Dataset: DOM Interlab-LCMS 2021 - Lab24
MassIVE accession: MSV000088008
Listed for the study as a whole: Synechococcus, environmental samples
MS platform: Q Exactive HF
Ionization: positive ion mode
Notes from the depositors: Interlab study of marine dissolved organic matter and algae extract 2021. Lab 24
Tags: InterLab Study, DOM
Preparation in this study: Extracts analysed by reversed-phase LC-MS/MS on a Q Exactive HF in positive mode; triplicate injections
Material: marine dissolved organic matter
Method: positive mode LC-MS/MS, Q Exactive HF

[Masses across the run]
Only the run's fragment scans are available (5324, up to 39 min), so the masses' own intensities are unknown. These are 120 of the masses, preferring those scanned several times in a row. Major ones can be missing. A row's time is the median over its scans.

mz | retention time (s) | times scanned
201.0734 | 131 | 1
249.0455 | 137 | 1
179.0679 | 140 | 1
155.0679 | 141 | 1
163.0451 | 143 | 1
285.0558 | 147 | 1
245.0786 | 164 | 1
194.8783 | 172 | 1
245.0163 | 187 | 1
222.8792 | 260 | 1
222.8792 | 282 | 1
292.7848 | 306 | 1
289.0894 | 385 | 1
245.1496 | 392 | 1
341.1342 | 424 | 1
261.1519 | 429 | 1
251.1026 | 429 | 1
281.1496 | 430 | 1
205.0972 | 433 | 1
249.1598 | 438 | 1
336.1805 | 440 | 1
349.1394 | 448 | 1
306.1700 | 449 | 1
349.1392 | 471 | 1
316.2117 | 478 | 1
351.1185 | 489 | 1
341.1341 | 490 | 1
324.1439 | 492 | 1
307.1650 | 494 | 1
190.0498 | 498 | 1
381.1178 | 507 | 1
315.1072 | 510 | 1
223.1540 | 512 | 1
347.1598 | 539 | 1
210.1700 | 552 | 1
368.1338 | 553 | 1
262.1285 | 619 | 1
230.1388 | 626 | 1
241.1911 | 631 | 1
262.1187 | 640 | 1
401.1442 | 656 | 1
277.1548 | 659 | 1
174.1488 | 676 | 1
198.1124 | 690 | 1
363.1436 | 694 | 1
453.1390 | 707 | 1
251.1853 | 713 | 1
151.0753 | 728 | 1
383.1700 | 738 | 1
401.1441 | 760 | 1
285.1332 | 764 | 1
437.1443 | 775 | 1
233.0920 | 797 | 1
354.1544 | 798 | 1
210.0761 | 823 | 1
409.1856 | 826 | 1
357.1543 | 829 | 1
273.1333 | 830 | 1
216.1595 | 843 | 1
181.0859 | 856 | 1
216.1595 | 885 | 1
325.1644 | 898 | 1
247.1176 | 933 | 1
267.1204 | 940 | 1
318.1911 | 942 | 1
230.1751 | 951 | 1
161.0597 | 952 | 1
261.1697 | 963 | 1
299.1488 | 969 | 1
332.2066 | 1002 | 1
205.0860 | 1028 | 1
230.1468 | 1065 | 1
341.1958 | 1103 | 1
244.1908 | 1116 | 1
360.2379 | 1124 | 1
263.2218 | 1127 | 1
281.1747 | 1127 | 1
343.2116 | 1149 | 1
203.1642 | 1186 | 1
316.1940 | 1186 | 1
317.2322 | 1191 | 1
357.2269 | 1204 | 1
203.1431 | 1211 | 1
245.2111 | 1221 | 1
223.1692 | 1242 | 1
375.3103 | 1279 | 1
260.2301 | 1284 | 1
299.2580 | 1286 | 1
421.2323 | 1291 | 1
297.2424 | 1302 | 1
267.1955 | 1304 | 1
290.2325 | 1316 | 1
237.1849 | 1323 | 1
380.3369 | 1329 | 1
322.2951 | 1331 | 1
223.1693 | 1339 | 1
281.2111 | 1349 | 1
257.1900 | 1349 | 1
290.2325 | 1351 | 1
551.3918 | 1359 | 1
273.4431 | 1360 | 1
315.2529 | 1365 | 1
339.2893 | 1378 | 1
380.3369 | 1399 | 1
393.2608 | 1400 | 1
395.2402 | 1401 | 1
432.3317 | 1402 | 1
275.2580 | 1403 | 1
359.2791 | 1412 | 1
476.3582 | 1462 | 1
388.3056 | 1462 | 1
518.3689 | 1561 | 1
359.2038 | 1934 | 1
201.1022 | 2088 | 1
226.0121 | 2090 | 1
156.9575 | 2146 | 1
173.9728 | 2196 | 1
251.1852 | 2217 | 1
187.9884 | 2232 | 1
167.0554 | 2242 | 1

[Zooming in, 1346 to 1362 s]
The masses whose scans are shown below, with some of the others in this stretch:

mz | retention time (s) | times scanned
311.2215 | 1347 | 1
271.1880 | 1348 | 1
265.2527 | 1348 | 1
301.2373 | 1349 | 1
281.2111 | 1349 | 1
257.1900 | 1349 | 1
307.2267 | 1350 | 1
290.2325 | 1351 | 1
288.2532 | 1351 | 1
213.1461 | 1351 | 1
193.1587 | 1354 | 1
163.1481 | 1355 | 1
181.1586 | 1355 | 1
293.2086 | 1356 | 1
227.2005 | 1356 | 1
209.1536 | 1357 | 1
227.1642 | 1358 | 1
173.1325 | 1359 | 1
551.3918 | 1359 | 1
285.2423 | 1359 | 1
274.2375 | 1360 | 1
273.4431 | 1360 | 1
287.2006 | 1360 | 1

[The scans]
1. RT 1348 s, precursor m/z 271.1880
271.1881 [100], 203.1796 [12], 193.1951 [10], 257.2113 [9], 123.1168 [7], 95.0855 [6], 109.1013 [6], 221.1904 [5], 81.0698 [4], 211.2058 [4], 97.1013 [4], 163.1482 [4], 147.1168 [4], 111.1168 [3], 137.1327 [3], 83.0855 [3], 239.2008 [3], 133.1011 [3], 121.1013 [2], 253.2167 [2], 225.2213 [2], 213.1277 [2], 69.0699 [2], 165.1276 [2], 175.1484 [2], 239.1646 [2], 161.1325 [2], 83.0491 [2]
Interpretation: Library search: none. No formula scored well. Low-mass fragments fit 69.0699 C5H9+.

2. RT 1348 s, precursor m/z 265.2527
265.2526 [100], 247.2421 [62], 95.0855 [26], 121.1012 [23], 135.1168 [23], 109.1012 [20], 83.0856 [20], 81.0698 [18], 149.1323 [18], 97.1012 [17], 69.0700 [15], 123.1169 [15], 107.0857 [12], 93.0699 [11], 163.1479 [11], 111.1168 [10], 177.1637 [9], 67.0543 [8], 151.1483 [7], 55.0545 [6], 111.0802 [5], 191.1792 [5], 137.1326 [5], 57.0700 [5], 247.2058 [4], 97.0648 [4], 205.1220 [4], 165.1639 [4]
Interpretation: Composition C18H33O+; not identified further. Class: Fatty Acyls.
Assigned peaks:
  55.0545: C4H7+
  57.0700: C4H9+
  67.0543: C5H7+ (loss of C13H26O)
  69.0700: C5H9+ (loss of C13H24O)
  81.0698: C6H9+ (loss of C12H24O)
  83.0856: C6H11+ (loss of C12H22O)
  93.0699: C7H9+ (loss of C11H24O)
  95.0855: C7H11+ (loss of C11H22O)
  97.0648: C6H9O+ (loss of C12H24)
  97.1012: C7H13+ (loss of C11H20O)
  107.0857: C8H11+ (loss of C10H22O)
  109.1012: C8H13+ (loss of C10H20O)
  111.0802: C7H11O+ (loss of C11H22)
  111.1168: C8H15+ (loss of C10H18O)
  121.1012: C9H13+ (loss of C9H20O)
  123.1169: C9H15+ (loss of C9H18O)
  135.1168: C10H15+ (loss of C8H18O)
  137.1326: C10H17+ (loss of C8H16O)
  149.1323: C11H17+ (loss of C7H16O)
  151.1483: C11H19+ (loss of C7H14O)
  163.1479: C12H19+ (loss of C6H14O)
  165.1639: C12H21+ (loss of C6H12O)
  177.1637: C13H21+ (loss of C5H12O)
  191.1792: C14H23+ (loss of C4H10O)
  247.2421: C18H31+ (loss of H2O)
  265.2526: precursor

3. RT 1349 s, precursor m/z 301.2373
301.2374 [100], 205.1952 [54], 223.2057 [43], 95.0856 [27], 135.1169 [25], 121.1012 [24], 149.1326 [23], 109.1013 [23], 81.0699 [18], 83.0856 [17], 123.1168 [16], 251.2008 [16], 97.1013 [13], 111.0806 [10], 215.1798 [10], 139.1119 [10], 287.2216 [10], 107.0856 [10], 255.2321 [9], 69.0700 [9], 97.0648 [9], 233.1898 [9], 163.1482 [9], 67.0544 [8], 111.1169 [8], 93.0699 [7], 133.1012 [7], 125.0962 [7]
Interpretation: Composition C17H33O4+; not identified further.
Assigned peaks:
  67.0544: C5H7+
  69.0700: C5H9+
  81.0699: C6H9+
  83.0856: C6H11+
  93.0699: C7H9+
  95.0856: C7H11+
  97.0648: C6H9O+
  97.1013: C7H13+
  107.0856: C8H11+
  109.1013: C8H13+ (loss of C9H20O4)
  111.0806: C7H11O+ (loss of C10H22O3)
  111.1169: C8H15+ (loss of C9H18O4)
  121.1012: C9H13+
  123.1168: C9H15+ (loss of C8H18O4)
  125.0962: C8H13O+ (loss of C9H20O3)
  133.1012: C10H13+
  135.1169: C10H15+
  139.1119: C9H15O+ (loss of C8H18O3)
  149.1326: C11H17+
  163.1482: C12H19+
  205.1952: C15H25+
  215.1798: C16H23+
  223.2057: C15H27O+ (loss of C2H6O3)
  233.1898: C16H25O+
  251.2008: C16H27O2+
  255.2321: C16H31O2+ (loss of CH2O2)
  287.2216: C16H31O4+ (loss of CH2)
  301.2374: precursor

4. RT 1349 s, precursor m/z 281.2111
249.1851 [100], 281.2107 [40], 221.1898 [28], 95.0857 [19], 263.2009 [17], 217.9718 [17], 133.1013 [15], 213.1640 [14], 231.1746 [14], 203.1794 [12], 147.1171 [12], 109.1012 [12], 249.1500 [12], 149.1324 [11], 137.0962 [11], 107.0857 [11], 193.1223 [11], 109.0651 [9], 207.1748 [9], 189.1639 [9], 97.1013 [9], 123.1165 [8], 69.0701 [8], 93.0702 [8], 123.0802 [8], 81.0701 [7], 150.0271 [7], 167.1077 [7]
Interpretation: Composition C17H29O3+; not identified further.
Assigned peaks:
  69.0701: C5H9+
  81.0701: C6H9+
  93.0702: C7H9+ (loss of C10H20O3)
  95.0857: C7H11+ (loss of C10H18O3)
  97.1013: C7H13+ (loss of C10H16O3)
  107.0857: C8H11+ (loss of C9H18O3)
  109.0651: C7H9O+ (loss of C10H20O2)
  109.1012: C8H13+ (loss of C9H16O3)
  123.0802: C8H11O+ (loss of C9H18O2)
  123.1165: C9H15+ (loss of C8H14O3)
  133.1013: C10H13+ (loss of C7H16O3)
  137.0962: C9H13O+ (loss of C8H16O2)
  147.1171: C11H15+ (loss of C6H14O3)
  149.1324: C11H17+ (loss of C6H12O3)
  167.1077: C10H15O2+ (loss of C7H14O)
  189.1639: C14H21+ (loss of C3H8O3)
  193.1223: C12H17O2+ (loss of C5H12O)
  203.1794: C15H23+ (loss of C2H6O3)
  207.1748: C14H23O+ (loss of C3H6O2)
  213.1640: C16H21+
  221.1898: C15H25O+ (loss of C2H4O2)
  231.1746: C16H23O+
  249.1851: C16H25O2+ (loss of CH4O)
  263.2009: C17H27O2+ (loss of H2O)
  281.2107: precursor

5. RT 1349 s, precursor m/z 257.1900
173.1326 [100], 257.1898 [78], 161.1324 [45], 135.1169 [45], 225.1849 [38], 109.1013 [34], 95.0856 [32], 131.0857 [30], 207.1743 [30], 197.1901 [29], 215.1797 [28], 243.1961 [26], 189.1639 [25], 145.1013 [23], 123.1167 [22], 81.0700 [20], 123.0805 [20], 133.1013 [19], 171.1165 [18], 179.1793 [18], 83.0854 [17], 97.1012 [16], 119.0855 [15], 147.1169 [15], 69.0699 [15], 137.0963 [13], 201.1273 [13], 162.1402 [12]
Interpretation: Composition C18H25O+; not identified further.
Assigned peaks:
  69.0699: C5H9+ (loss of C13H16O)
  81.0700: C6H9+ (loss of C12H16O)
  83.0854: C6H11+ (loss of C12H14O)
  95.0856: C7H11+ (loss of C11H14O)
  97.1012: C7H13+ (loss of C11H12O)
  109.1013: C8H13+ (loss of C10H12O)
  119.0855: C9H11+ (loss of C9H14O)
  123.0805: C8H11O+ (loss of C10H14)
  123.1167: C9H15+ (loss of C9H10O)
  131.0857: C10H11+ (loss of C8H14O)
  133.1013: C10H13+ (loss of C8H12O)
  135.1169: C10H15+ (loss of C8H10O)
  137.0963: C9H13O+ (loss of C9H12)
  145.1013: C11H13+ (loss of C7H12O)
  147.1169: C11H15+ (loss of C7H10O)
  161.1324: C12H17+ (loss of C6H8O)
  162.1402: C12H18+•
  171.1165: C13H15+ (loss of C5H10O)
  173.1326: C13H17+ (loss of C5H8O)
  189.1639: C14H21+ (loss of C4H4O)
  201.1273: C14H17O+ (loss of C4H8)
  207.1743: C14H23O+ (loss of C4H2)
  215.1797: C16H23+ (loss of C2H2O)
  257.1898: precursor

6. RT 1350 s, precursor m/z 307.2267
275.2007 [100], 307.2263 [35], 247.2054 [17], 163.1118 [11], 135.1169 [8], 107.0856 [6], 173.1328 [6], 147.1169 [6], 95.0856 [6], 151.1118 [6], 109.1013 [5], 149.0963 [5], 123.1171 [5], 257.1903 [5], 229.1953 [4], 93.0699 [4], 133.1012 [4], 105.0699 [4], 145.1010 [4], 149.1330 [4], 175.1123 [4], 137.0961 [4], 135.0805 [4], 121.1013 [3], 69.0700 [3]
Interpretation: C19H31O3+; most likely C19H30O3 as [M+H]+. No structure assigned.
Assigned peaks:
  93.0699: C7H9+
  95.0856: C7H11+
  107.0856: C8H11+
  109.1013: C8H13+ (loss of C11H18O3)
  123.1171: C9H15+ (loss of C10H16O3)
  133.1012: C10H13+ (loss of C9H18O3)
  135.1169: C10H15+ (loss of C9H16O3)
  147.1169: C11H15+ (loss of C8H16O3)
  149.0963: C10H13O+ (loss of C9H18O2)
  151.1118: C10H15O+ (loss of C9H16O2)
  163.1118: C11H15O+ (loss of C8H16O2)
  173.1328: C13H17+ (loss of C6H14O3)
  229.1953: C17H25+ (loss of C2H6O3)
  247.2054: C17H27O+ (loss of C2H4O2)
  257.1903: C18H25O+
  275.2007: C18H27O2+ (loss of CH4O)
  307.2263: precursor

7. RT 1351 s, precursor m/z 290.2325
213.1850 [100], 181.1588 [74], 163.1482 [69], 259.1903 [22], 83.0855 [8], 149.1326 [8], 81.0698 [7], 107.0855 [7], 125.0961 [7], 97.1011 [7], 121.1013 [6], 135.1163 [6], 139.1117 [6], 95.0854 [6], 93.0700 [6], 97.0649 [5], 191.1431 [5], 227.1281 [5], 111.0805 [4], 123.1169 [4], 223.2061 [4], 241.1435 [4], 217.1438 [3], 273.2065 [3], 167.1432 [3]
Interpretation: Composition C15H32NO4+; not identified further.
Assigned peaks:
  81.0698: C6H9+
  83.0855: C6H11+
  93.0700: C7H9+
  95.0854: C7H11+
  97.0649: C6H9O+
  97.1011: C7H13+ (loss of C8H19NO4)
  107.0855: C8H11+
  111.0805: C7H11O+
  121.1013: C9H13+
  123.1169: C9H15+
  125.0961: C8H13O+
  135.1163: C10H15+
  139.1117: C9H15O+
  149.1326: C11H17+
  163.1482: C12H19+
  181.1588: C12H21O+
  191.1431: C13H19O+
  213.1850: C13H25O2+ (loss of C2H7NO2)
  259.1903: C14H27O4+ (loss of CH5N)

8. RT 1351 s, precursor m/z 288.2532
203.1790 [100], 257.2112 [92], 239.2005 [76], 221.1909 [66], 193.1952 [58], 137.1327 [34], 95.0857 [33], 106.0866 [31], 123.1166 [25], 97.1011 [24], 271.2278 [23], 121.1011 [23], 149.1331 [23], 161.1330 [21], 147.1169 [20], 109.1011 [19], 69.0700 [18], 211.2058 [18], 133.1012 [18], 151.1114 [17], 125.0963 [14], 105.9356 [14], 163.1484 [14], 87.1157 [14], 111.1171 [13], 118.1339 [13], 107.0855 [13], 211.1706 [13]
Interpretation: Composition C16H34NO3+; not identified further.
Assigned peaks:
  69.0700: C5H9+
  95.0857: C7H11+
  97.1011: C7H13+ (loss of C9H21NO3)
  107.0855: C8H11+
  109.1011: C8H13+
  111.1171: C8H15+ (loss of C8H19NO3)
  121.1011: C9H13+
  123.1166: C9H15+
  125.0963: C8H13O+
  133.1012: C10H13+
  137.1327: C10H17+
  147.1169: C11H15+
  149.1331: C11H17+
  151.1114: C10H15O+
  193.1952: C14H25+
  203.1790: C15H23+
  211.2058: C14H27O+ (loss of C2H7NO2)
  221.1909: C15H25O+
  239.2005: C15H27O2+
  257.2112: C15H29O3+ (loss of CH5N)
  271.2278: C16H31O3+ (loss of NH3)

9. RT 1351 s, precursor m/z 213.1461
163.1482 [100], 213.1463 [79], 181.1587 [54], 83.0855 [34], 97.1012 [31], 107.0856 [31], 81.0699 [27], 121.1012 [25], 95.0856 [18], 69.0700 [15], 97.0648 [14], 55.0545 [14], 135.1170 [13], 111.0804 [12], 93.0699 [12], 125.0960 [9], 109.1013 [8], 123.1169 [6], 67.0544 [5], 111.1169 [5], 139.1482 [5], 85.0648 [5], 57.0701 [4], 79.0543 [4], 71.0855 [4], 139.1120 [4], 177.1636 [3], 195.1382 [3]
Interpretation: Tentative composition C10H22NaO3+.
Assigned peaks:
  55.0545: C4H7+
  57.0701: C4H9+ (loss of C6H13NaO3)
  67.0544: C5H7+
  69.0700: C5H9+
  79.0543: C6H7+
  81.0699: C6H9+
  83.0855: C6H11+
  85.0648: C5H9O+
  93.0699: C7H9+
  95.0856: C7H11+
  97.0648: C6H9O+
  97.1012: C7H13+
  107.0856: C8H11+
  109.1013: C8H13+
  111.0804: C7H11O+
  111.1169: C8H15+
  121.1012: C9H13+
  123.1169: C9H15+
  125.0960: C8H13O+
  135.1170: C10H15+
  139.1482: C10H19+
  213.1463: precursor

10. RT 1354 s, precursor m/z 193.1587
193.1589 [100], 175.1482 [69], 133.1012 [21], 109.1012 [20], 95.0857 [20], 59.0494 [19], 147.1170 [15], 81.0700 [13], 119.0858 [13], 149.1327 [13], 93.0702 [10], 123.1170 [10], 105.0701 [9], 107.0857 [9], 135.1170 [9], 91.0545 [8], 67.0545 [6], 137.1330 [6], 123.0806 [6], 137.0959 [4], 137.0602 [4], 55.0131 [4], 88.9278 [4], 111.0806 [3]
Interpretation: Composition C13H21O+; not identified further.
Assigned peaks:
  59.0494: C3H7O+ (loss of C10H14)
  67.0545: C5H7+ (loss of C8H14O)
  81.0700: C6H9+ (loss of C7H12O)
  91.0545: C7H7+ (loss of C6H14O)
  93.0702: C7H9+ (loss of C6H12O)
  95.0857: C7H11+ (loss of C6H10O)
  105.0701: C8H9+ (loss of C5H12O)
  107.0857: C8H11+ (loss of C5H10O)
  109.1012: C8H13+ (loss of C5H8O)
  111.0806: C7H11O+ (loss of C6H10)
  119.0858: C9H11+ (loss of C4H10O)
  123.0806: C8H11O+ (loss of C5H10)
  123.1170: C9H15+ (loss of C4H6O)
  133.1012: C10H13+ (loss of C3H8O)
  135.1170: C10H15+ (loss of C3H6O)
  137.0959: C9H13O+ (loss of C4H8)
  137.1330: C10H17+ (loss of C3H4O)
  147.1170: C11H15+ (loss of C2H6O)
  149.1327: C11H17+ (loss of C2H4O)
  175.1482: C13H19+ (loss of H2O)
  193.1589: precursor

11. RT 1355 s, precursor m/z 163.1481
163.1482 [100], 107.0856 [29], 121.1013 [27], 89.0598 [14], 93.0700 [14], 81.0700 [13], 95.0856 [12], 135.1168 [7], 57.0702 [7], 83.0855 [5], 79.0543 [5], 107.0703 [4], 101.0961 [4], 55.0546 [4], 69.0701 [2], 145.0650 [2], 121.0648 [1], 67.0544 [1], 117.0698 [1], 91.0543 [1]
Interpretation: Composition C12H19+; not identified further.
Assigned peaks:
  55.0546: C4H7+ (loss of C8H12)
  57.0702: C4H9+ (loss of C8H10)
  67.0544: C5H7+ (loss of C7H12)
  69.0701: C5H9+ (loss of C7H10)
  79.0543: C6H7+ (loss of C6H12)
  81.0700: C6H9+ (loss of C6H10)
  83.0855: C6H11+ (loss of C6H8)
  93.0700: C7H9+ (loss of C5H10)
  95.0856: C7H11+ (loss of C5H8)
  107.0856: C8H11+ (loss of C4H8)
  121.1013: C9H13+ (loss of C3H6)
  135.1168: C10H15+ (loss of C2H4)
  163.1482: precursor

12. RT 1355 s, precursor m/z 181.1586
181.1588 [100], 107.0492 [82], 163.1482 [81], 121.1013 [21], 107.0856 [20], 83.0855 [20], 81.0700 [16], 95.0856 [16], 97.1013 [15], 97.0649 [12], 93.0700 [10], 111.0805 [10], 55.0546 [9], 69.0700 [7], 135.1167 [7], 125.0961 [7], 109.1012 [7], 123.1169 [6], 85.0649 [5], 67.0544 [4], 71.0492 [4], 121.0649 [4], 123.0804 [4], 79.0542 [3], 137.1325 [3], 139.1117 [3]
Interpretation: Composition C12H21O+; not identified further.
Assigned peaks:
  55.0546: C4H7+ (loss of C8H14O)
  67.0544: C5H7+ (loss of C7H14O)
  69.0700: C5H9+ (loss of C7H12O)
  71.0492: C4H7O+ (loss of C8H14)
  79.0542: C6H7+ (loss of C6H14O)
  81.0700: C6H9+ (loss of C6H12O)
  83.0855: C6H11+ (loss of C6H10O)
  85.0649: C5H9O+ (loss of C7H12)
  93.0700: C7H9+ (loss of C5H12O)
  95.0856: C7H11+ (loss of C5H10O)
  97.0649: C6H9O+ (loss of C6H12)
  97.1013: C7H13+ (loss of C5H8O)
  107.0856: C8H11+ (loss of C4H10O)
  109.1012: C8H13+ (loss of C4H8O)
  111.0805: C7H11O+ (loss of C5H10)
  121.1013: C9H13+ (loss of C3H8O)
  123.0804: C8H11O+ (loss of C4H10)
  123.1169: C9H15+ (loss of C3H6O)
  125.0961: C8H13O+ (loss of C4H8)
  135.1167: C10H15+ (loss of C2H6O)
  137.1325: C10H17+ (loss of C2H4O)
  163.1482: C12H19+ (loss of H2O)
  181.1588: precursor

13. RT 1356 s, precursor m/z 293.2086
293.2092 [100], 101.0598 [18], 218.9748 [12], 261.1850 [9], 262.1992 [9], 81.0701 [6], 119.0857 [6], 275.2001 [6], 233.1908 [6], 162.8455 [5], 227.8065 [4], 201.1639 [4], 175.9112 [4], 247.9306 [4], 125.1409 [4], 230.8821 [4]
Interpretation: Composition C16H30NaO3+; not identified further. Another ion of the same compound would help confirm this.

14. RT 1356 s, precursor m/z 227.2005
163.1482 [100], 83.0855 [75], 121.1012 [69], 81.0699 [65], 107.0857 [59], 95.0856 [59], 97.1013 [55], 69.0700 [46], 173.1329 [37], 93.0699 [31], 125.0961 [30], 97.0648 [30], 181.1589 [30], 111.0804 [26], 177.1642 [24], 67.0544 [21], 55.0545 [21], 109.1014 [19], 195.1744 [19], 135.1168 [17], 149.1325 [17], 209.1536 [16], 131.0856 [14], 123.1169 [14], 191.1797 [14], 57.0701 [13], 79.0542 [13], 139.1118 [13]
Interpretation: Composition C14H27O2+; not identified further.
Assigned peaks:
  55.0545: C4H7+ (loss of C10H20O2)
  57.0701: C4H9+ (loss of C10H18O2)
  67.0544: C5H7+ (loss of C9H20O2)
  69.0700: C5H9+ (loss of C9H18O2)
  79.0542: C6H7+
  81.0699: C6H9+ (loss of C8H18O2)
  83.0855: C6H11+ (loss of C8H16O2)
  93.0699: C7H9+
  95.0856: C7H11+ (loss of C7H16O2)
  97.0648: C6H9O+ (loss of C8H18O)
  97.1013: C7H13+ (loss of C7H14O2)
  107.0857: C8H11+
  109.1014: C8H13+ (loss of C6H14O2)
  111.0804: C7H11O+ (loss of C7H16O)
  121.1012: C9H13+
  123.1169: C9H15+ (loss of C5H12O2)
  125.0961: C8H13O+ (loss of C6H14O)
  139.1118: C9H15O+ (loss of C5H12O)
  149.1325: C11H17+
  163.1482: C12H19+
  177.1642: C13H21+
  181.1589: C12H21O+ (loss of C2H6O)
  191.1797: C14H23+ (loss of 2 H2O)
  195.1744: C13H23O+ (loss of CH4O)

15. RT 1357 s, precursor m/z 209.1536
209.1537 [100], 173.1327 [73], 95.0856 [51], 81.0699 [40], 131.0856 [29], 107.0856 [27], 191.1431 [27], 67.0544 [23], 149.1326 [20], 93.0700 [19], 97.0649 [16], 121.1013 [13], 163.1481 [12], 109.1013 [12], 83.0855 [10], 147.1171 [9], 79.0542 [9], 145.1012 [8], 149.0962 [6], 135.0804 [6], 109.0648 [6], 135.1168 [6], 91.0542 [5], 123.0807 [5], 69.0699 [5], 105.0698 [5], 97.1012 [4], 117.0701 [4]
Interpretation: Composition C13H21O2+; not identified further.
Assigned peaks:
  67.0544: C5H7+ (loss of C8H14O2)
  69.0699: C5H9+ (loss of C8H12O2)
  79.0542: C6H7+ (loss of C7H14O2)
  81.0699: C6H9+ (loss of C7H12O2)
  83.0855: C6H11+ (loss of C7H10O2)
  91.0542: C7H7+ (loss of C6H14O2)
  93.0700: C7H9+ (loss of C6H12O2)
  95.0856: C7H11+ (loss of C6H10O2)
  97.0649: C6H9O+ (loss of C7H12O)
  97.1012: C7H13+ (loss of C6H8O2)
  105.0698: C8H9+ (loss of C5H12O2)
  107.0856: C8H11+ (loss of C5H10O2)
  109.0648: C7H9O+ (loss of C6H12O)
  109.1013: C8H13+ (loss of C5H8O2)
  121.1013: C9H13+ (loss of C4H8O2)
  123.0807: C8H11O+ (loss of C5H10O)
  131.0856: C10H11+
  135.0804: C9H11O+ (loss of C4H10O)
  135.1168: C10H15+ (loss of C3H6O2)
  145.1012: C11H13+
  147.1171: C11H15+ (loss of C2H6O2)
  149.0962: C10H13O+ (loss of C3H8O)
  149.1326: C11H17+ (loss of C2H4O2)
  163.1481: C12H19+ (loss of CH2O2)
  173.1327: C13H17+ (loss of 2 H2O)
  191.1431: C13H19O+ (loss of H2O)
  209.1537: precursor

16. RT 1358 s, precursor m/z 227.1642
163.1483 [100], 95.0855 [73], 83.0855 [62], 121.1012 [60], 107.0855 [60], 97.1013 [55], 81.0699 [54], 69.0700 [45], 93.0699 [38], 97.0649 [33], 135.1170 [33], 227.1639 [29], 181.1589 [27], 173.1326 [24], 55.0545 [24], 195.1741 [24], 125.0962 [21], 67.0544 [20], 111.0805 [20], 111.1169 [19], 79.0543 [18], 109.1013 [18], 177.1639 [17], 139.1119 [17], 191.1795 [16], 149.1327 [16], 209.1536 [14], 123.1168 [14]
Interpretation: Tentatively Brassylic acid, O=C(O)CCCCCCCCCCCC(=O)O or a related isomer (C13H24O4, [M+H-H2O]+).
Assigned peaks:
  55.0545: C4H7+ (loss of C9H16O3)
  67.0544: C5H7+ (loss of C8H16O3)
  69.0700: C5H9+ (loss of C8H14O3)
  79.0543: C6H7+ (loss of C7H16O3)
  81.0699: C6H9+ (loss of C7H14O3)
  83.0855: C6H11+ (loss of C7H12O3)
  93.0699: C7H9+ (loss of C6H14O3)
  95.0855: C7H11+ (loss of C6H12O3)
  97.0649: C6H9O+ (loss of C7H14O2)
  97.1013: C7H13+ (loss of C6H10O3)
  107.0855: C8H11+ (loss of C5H12O3)
  109.1013: C8H13+ (loss of C5H10O3)
  111.0805: C7H11O+ (loss of C6H12O2)
  111.1169: C8H15+ (loss of C5H8O3)
  121.1012: C9H13+ (loss of C4H10O3)
  123.1168: C9H15+ (loss of C4H8O3)
  125.0962: C8H13O+ (loss of C5H10O2)
  135.1170: C10H15+ (loss of C3H8O3)
  139.1119: C9H15O+ (loss of C4H8O2)
  149.1327: C11H17+ (loss of C2H6O3)
  163.1483: C12H19+ (loss of CH2O2 + H2O)
  173.1326: C13H17+ (loss of 3 H2O)
  181.1589: C12H21O+ (loss of CH2O2)
  209.1536: C13H21O2+ (loss of H2O)
  227.1639: precursor

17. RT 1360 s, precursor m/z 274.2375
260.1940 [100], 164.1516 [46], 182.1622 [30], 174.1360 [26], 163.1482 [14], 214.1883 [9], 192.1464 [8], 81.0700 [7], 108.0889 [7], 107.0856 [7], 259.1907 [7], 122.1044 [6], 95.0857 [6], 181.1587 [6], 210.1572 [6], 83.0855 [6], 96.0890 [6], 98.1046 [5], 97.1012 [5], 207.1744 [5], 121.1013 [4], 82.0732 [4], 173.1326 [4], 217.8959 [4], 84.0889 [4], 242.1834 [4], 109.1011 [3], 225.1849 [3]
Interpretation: Composition C15H32NO3+; not identified further. A better scan would help confirm this. Much of the strong signal is not assigned to this ion.

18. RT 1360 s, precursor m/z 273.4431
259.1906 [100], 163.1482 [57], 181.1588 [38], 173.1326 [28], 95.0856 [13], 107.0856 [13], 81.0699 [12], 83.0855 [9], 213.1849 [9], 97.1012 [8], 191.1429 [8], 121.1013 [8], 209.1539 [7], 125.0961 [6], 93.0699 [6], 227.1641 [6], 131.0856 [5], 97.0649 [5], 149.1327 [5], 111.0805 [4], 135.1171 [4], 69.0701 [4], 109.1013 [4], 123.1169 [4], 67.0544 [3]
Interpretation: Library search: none. No formula scored well.

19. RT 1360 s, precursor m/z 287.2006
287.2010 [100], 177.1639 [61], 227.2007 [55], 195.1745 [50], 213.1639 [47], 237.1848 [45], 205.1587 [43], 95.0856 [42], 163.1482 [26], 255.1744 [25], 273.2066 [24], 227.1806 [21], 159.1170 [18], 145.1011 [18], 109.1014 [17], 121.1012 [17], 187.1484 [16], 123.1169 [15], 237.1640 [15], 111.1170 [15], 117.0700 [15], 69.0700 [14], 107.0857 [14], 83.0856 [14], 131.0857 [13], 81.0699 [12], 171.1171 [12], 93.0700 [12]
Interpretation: Composition C19H27O2+; not identified further.
Assigned peaks:
  69.0700: C5H9+
  81.0699: C6H9+
  83.0856: C6H11+
  93.0700: C7H9+ (loss of C12H18O2)
  95.0856: C7H11+ (loss of C12H16O2)
  107.0857: C8H11+ (loss of C11H16O2)
  109.1014: C8H13+ (loss of C11H14O2)
  111.1170: C8H15+ (loss of C11H12O2)
  117.0700: C9H9+ (loss of C10H18O2)
  121.1012: C9H13+ (loss of C10H14O2)
  123.1169: C9H15+ (loss of C10H12O2)
  131.0857: C10H11+ (loss of C9H16O2)
  145.1011: C11H13+ (loss of C8H14O2)
  159.1170: C12H15+ (loss of C7H12O2)
  163.1482: C12H19+ (loss of C7H8O2)
  171.1171: C13H15+ (loss of C6H12O2)
  177.1639: C13H21+ (loss of C6H6O2)
  187.1484: C14H19+ (loss of C5H8O2)
  195.1745: C13H23O+ (loss of C6H4O)
  205.1587: C14H21O+ (loss of C5H6O)
  213.1639: C16H21+ (loss of C3H6O2)
  227.1806: C17H23+ (loss of C2H4O2)
  237.1640: C18H21+
  237.1848: C15H25O2+ (loss of C4H2)
  255.1744: C18H23O+ (loss of CH4O)
  287.2010: precursor

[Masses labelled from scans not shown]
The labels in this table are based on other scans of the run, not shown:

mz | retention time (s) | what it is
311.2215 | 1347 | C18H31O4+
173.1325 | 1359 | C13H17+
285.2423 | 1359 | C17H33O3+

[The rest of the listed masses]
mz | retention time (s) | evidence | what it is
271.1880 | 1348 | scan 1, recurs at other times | not assigned (perhaps background, or a peak's tail)
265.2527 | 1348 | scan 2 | C18H33O+
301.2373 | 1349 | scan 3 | C17H33O4+
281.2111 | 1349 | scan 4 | C17H29O3+
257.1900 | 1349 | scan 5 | C18H25O+
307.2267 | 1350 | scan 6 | probably C19H30O3 [M+H]+
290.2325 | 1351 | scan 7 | C15H32NO4+
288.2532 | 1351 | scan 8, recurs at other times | C16H34NO3+ (perhaps background, or a peak's tail)
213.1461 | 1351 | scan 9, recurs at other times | tentatively C10H22NaO3+ (perhaps background, or a peak's tail)
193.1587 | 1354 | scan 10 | C13H21O+
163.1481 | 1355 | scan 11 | C12H19+
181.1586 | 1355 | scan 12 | C12H21O+
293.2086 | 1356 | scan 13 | probably C16H30NaO3+
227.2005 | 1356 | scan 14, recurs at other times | C14H27O2+ (perhaps background, or a peak's tail)
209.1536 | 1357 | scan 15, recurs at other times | C13H21O2+ (perhaps background, or a peak's tail)
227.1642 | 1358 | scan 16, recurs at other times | tentatively Brassylic acid or an isomer, C13H24O4 [M+H-H2O]+, usually a lab contaminant (perhaps background, or a peak's tail)
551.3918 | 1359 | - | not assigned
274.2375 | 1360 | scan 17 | probably C15H32NO3+ (the spectrum may be mixed)
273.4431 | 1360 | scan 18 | not assigned
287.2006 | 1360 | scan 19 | C19H27O2+